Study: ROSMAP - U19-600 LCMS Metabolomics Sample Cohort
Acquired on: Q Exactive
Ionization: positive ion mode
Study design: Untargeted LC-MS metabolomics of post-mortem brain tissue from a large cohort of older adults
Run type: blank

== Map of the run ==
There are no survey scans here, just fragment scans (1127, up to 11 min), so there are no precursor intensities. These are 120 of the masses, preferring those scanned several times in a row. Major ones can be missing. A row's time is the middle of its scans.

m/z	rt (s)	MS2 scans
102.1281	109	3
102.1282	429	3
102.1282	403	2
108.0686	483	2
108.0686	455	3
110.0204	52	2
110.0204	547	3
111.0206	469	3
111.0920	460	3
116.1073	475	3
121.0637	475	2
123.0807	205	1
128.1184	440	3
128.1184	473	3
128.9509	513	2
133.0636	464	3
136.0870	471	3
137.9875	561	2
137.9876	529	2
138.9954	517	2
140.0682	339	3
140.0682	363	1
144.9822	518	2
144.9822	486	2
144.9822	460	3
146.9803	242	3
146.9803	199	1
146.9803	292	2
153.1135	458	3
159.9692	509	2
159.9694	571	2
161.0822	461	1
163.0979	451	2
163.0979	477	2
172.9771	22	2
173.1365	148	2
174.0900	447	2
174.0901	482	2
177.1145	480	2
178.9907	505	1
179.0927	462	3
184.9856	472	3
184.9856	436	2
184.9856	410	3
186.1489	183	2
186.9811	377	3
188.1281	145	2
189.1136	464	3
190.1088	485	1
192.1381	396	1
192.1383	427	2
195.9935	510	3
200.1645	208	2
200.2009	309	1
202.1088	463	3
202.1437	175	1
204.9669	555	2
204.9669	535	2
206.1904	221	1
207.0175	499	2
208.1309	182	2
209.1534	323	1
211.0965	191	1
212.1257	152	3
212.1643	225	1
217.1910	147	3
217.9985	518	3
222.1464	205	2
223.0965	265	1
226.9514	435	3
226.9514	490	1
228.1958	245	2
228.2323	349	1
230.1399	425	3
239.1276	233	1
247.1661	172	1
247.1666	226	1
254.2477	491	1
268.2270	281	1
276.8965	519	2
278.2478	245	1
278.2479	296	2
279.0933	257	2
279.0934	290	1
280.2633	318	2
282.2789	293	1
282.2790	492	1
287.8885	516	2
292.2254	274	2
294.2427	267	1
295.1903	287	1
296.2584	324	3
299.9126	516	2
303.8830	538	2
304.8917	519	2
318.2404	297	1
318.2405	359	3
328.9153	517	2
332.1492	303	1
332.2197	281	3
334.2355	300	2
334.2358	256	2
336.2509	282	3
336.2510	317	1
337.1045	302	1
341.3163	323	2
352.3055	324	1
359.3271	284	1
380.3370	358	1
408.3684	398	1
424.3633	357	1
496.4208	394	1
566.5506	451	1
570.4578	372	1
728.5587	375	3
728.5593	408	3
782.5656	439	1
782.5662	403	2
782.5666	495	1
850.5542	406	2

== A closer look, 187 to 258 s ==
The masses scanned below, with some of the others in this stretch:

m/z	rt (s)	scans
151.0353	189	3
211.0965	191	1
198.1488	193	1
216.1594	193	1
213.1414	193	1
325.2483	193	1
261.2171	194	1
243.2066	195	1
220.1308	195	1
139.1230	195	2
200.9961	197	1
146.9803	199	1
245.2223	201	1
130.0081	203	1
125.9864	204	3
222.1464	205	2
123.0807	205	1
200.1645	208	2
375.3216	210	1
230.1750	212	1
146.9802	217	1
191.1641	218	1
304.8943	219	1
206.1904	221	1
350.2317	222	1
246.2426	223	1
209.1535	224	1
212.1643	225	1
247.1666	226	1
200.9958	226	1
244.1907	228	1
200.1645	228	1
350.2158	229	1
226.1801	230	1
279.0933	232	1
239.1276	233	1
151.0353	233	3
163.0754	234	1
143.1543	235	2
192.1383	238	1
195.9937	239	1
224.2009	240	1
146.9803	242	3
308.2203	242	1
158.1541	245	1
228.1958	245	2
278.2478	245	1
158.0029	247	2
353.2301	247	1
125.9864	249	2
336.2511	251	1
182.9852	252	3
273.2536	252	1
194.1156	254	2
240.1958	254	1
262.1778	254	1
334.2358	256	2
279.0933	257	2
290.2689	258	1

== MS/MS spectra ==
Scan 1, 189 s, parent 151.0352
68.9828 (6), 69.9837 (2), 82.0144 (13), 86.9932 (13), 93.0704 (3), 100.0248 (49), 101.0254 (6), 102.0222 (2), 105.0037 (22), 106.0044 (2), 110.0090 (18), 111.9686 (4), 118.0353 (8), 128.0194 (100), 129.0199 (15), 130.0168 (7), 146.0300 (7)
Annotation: Probably not a sample metabolite as such: magnesium adduct ion, MgC5H7N2O2+. Confidence 0.79.

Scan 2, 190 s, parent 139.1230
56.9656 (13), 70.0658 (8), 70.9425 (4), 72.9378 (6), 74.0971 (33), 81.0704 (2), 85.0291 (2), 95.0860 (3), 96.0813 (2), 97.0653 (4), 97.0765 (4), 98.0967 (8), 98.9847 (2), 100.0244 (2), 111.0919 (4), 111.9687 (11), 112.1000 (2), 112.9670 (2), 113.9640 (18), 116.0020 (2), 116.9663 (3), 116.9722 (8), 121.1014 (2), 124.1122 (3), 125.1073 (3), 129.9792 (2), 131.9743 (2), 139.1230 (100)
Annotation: Tentative composition C8H15N2+. The call may need more than this one scan.

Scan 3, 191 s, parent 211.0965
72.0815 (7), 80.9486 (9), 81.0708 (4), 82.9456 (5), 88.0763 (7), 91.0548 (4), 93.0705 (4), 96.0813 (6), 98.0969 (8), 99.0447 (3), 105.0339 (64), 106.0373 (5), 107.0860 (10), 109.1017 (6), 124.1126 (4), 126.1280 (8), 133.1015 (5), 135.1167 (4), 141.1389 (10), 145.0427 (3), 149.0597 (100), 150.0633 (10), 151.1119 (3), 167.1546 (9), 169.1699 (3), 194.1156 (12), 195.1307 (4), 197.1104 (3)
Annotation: Likely formula C11H14O4 ([M+H]+, ion C11H15O4+). Confidence 0.81. Likely class: Benzene and substituted derivatives.
Peak assignments:
  105.0339: C7H5O+
  107.0860: C8H11+
  109.1017: C8H13+
  133.1015: C10H13+
  149.0597: C9H9O2+
Ranked candidates for C11H14O4 [M+H]+:
  0.42 2-(2-Hydroxyethoxy)ethyl benzoate, O=C(OCCOCCO)c1ccccc1
  0.58 other

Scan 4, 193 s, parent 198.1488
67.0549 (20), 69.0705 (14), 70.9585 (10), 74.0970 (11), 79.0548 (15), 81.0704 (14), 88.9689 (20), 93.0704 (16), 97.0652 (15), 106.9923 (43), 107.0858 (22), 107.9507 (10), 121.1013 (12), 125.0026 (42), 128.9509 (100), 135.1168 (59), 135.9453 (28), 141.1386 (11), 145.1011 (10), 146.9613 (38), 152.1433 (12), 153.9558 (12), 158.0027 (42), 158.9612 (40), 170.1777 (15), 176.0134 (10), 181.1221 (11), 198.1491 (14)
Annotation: Tentative composition C11H20NO2+. Some main peaks are unassigned, so the spectrum may be mixed.

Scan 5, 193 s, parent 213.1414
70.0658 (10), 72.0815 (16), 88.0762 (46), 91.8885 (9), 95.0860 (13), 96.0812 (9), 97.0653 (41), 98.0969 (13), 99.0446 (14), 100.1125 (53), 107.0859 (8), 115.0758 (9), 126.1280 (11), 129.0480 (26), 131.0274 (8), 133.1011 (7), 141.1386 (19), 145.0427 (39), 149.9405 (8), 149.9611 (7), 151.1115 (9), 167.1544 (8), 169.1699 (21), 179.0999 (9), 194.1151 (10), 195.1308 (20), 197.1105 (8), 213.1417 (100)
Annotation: Losses from the precursor: H2O to 195.1308.

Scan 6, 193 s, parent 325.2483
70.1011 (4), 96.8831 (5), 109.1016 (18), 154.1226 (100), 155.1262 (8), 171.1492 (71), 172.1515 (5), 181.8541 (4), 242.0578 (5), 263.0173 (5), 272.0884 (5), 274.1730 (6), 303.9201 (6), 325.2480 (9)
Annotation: Likely formula C18H32N2O3 ([M+H]+, ion C18H33N2O3+). A better scan would help confirm this. Confidence 0.80.
Peak assignments:
  109.1016: C8H13+
  154.1226: C9H16NO+
  171.1492: C9H19N2O+
  325.2480: C18H33N2O3+ precursor

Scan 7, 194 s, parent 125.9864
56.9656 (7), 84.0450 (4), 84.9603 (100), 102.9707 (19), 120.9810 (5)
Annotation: Probably not a sample metabolite as such: calcium adduct ion, CaC3H4NO2+. Confidence 0.65.

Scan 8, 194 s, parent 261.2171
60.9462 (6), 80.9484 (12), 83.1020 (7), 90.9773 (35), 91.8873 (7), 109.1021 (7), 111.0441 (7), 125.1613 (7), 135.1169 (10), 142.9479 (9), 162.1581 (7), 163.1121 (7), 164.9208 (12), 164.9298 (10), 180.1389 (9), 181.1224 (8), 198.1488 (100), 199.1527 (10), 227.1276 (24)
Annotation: Tentative composition C13H29N2O3+. Confidence 0.51.
Peak assignments:
  109.1021: C8H13+
  111.0441: C6H7O2+
  135.1169: C10H15+
  180.1389: C11H18NO+
  198.1488: C11H20NO2+

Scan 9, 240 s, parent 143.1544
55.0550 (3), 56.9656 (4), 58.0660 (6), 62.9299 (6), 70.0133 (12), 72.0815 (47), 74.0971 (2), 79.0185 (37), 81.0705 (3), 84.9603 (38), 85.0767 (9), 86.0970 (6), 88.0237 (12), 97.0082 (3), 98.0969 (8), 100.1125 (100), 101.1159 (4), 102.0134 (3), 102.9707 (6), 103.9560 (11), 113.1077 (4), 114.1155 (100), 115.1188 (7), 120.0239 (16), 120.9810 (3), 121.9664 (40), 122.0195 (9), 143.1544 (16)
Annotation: Likely formula C8H18N2 ([M+H]+, ion C8H19N2+). Confidence 0.81.
Peak assignments:
  58.0660: C3H8N+
  72.0815: C4H10N+
  85.0767: C4H9N2+
  86.0970: C5H12N+
  98.0969: C6H12N+
  100.1125: C6H14N+
  143.1544: C8H19N2+ precursor

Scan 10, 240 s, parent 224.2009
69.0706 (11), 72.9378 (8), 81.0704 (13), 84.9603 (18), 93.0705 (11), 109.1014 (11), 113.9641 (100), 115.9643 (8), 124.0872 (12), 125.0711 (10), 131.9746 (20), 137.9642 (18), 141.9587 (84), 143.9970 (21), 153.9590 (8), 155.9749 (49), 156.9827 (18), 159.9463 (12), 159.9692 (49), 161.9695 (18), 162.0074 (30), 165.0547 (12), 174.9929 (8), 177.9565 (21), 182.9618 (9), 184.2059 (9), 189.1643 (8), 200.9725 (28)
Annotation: Tentative composition C14H26NO+. Some main peaks are unassigned, so the spectrum may be mixed.

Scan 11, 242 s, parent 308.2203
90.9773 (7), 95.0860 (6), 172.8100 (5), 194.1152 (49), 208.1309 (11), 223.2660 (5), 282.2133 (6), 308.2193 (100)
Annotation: Tentative composition C16H31NNaO3+. A better scan would help confirm this. Confidence 0.82.
Peak assignments:
  95.0860: C7H11+
  194.1152: C9H17NNaO2+
  208.1309: C10H19NNaO2+
  308.2193: C16H31NNaO3+ precursor
Ranked candidates for C16H31NO3 [M+Na]+:
  0.13 Gly-C14:0, CCCCCCCCCCCCCC(=O)NCC(=O)O
  0.87 other

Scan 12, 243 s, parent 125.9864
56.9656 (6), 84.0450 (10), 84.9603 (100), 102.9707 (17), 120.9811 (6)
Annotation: Probably not a sample metabolite as such: calcium adduct ion, CaC3H4NO2+. Confidence 0.65.

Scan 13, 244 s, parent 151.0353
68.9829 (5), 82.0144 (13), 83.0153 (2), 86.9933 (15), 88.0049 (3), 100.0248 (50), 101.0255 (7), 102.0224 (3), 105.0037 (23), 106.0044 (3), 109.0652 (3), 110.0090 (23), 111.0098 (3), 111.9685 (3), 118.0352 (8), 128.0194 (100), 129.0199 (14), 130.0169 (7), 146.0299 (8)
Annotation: Probably not a sample metabolite as such: magnesium adduct ion, MgC5H7N2O2+. Confidence 0.79.

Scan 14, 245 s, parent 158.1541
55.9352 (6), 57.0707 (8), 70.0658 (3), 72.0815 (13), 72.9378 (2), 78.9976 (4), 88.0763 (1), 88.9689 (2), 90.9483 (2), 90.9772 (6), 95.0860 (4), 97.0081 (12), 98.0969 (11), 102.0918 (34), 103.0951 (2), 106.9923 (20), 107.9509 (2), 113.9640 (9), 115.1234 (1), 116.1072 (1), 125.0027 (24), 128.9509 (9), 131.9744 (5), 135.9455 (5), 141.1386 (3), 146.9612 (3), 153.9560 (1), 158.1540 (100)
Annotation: Ion formula C9H20NO+; adduct and structure open.

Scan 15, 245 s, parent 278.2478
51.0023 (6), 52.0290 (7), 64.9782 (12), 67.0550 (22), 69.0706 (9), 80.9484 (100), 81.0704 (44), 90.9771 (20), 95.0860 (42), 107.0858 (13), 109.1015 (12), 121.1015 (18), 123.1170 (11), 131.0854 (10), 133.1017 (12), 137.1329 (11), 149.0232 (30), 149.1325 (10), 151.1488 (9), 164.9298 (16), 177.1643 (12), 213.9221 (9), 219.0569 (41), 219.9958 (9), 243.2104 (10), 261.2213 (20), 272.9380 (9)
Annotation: Tentative composition C18H32NO+. Some main peaks are unassigned, so the spectrum may be mixed.

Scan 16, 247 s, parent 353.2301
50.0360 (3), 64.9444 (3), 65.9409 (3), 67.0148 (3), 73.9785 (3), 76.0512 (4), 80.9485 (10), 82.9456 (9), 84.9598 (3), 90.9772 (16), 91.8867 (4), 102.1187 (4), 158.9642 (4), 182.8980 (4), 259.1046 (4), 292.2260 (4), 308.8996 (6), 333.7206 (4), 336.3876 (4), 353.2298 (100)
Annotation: Ion formula C18H34NaO5+; adduct and structure open. This ion alone may not settle the call.

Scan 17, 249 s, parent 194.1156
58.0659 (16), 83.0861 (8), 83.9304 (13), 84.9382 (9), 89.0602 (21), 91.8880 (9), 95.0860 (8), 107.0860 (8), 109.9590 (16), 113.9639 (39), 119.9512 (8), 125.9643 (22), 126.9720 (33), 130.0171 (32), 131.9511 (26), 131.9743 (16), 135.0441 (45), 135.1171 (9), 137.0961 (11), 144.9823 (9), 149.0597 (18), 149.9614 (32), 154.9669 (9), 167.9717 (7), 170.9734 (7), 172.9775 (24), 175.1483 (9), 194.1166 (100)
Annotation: Reads as inorganic or metal-containing ion. A better scan would help confirm this. Confidence 0.78.

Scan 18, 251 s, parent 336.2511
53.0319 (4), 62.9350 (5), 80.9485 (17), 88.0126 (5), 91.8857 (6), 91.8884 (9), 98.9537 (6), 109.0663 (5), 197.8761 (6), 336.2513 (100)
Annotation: Ion formula C18H35NNaO3+; adduct and structure open. A better scan would help confirm this.

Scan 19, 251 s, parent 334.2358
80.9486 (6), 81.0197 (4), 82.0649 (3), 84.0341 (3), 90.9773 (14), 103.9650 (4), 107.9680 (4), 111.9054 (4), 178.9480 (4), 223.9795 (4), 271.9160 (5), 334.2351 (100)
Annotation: Tentative composition C18H33NNaO3+. A better scan would help confirm this.

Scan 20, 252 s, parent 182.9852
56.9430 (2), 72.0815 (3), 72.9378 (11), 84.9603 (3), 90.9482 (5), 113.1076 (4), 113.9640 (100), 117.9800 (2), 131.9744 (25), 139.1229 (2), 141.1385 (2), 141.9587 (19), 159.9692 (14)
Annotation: Reads as inorganic or metal-containing ion. Confidence 0.80.

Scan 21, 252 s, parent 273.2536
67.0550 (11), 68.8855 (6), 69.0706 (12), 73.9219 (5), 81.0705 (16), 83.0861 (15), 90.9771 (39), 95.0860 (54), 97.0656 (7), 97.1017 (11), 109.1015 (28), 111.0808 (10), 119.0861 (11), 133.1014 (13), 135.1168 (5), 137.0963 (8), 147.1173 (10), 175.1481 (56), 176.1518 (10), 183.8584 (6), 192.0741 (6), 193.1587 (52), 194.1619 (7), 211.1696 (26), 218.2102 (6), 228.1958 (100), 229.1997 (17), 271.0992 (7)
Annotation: Losses from the precursor: C2H7N to 228.1958. Formula candidates: C15H33N2O2+, score 0.15.

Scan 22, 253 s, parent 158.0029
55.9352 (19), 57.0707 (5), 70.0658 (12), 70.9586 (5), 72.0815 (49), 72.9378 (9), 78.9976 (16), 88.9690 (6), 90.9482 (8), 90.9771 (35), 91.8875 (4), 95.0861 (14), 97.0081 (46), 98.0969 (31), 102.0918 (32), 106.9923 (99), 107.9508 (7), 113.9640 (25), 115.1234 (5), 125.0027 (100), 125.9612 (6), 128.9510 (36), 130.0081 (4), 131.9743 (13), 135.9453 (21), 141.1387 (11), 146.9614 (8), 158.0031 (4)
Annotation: No annotation.

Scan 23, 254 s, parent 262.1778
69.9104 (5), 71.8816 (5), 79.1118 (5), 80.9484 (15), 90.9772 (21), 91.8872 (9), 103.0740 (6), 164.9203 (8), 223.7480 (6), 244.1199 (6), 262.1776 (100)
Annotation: Ion formula C14H25NNaO2+; adduct and structure open. This ion alone may not settle the call.

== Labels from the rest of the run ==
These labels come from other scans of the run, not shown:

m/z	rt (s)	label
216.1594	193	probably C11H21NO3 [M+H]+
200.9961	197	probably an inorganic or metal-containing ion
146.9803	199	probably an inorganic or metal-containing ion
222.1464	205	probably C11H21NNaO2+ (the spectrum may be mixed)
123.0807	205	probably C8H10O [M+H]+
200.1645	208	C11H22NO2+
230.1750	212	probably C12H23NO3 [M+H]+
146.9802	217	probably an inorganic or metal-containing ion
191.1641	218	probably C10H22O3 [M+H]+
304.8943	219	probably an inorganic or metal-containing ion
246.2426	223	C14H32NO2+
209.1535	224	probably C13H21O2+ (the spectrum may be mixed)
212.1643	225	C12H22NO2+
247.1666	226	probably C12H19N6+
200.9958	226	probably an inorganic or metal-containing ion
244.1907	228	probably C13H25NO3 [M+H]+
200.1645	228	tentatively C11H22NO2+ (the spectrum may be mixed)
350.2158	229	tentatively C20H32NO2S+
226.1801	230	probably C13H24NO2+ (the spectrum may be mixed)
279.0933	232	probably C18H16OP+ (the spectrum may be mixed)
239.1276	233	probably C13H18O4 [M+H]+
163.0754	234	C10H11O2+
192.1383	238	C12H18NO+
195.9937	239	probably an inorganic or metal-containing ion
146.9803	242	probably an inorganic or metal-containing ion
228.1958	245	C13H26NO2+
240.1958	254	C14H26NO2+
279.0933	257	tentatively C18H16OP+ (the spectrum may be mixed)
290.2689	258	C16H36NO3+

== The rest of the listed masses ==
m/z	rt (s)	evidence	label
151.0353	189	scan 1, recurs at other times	probably a magnesium adduct ion (perhaps background, or a peak's tail)
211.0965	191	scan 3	probably C11H14O4 [M+H]+
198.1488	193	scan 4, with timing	probably [M+H-H2O]+ of the molecule that gives 216.1594 (C11H21NO3)
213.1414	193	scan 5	not assigned
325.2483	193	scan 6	probably C18H32N2O3 [M+H]+
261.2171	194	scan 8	tentatively C13H29N2O3+
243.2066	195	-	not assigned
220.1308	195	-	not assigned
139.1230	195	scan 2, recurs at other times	tentatively C8H15N2+ (perhaps background, or a peak's tail)
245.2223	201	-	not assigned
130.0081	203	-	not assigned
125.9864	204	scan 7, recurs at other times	probably a calcium adduct ion (perhaps background, or a peak's tail)
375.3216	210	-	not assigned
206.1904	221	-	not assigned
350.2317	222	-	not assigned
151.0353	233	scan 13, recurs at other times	probably a magnesium adduct ion (perhaps background, or a peak's tail)
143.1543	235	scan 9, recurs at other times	probably C8H18N2 [M+H]+ (perhaps background, or a peak's tail)
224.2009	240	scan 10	tentatively C14H26NO+ (the spectrum may be mixed)
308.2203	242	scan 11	tentatively C16H31NNaO3+
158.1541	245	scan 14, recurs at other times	probably C9H20NO+ (perhaps background, or a peak's tail)
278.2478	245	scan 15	tentatively C18H32NO+ (the spectrum may be mixed)
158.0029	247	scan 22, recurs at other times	not assigned (perhaps background, or a peak's tail)
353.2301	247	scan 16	probably C18H34NaO5+
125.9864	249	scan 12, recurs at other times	probably a calcium adduct ion (perhaps background, or a peak's tail)
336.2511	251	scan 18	probably C18H35NNaO3+
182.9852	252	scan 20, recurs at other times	probably an inorganic or metal-containing ion (perhaps background, or a peak's tail)
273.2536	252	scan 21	not assigned
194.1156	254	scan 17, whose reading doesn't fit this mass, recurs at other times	not assigned (perhaps background, or a peak's tail)
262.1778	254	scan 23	probably C14H25NNaO2+
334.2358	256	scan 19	tentatively C18H33NNaO3+

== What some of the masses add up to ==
- At 193 s, 2 masses probably come from one molecule, C11H21NO3: 216.1594 [M+H]+ and 198.1488 [M+H-H2O]+.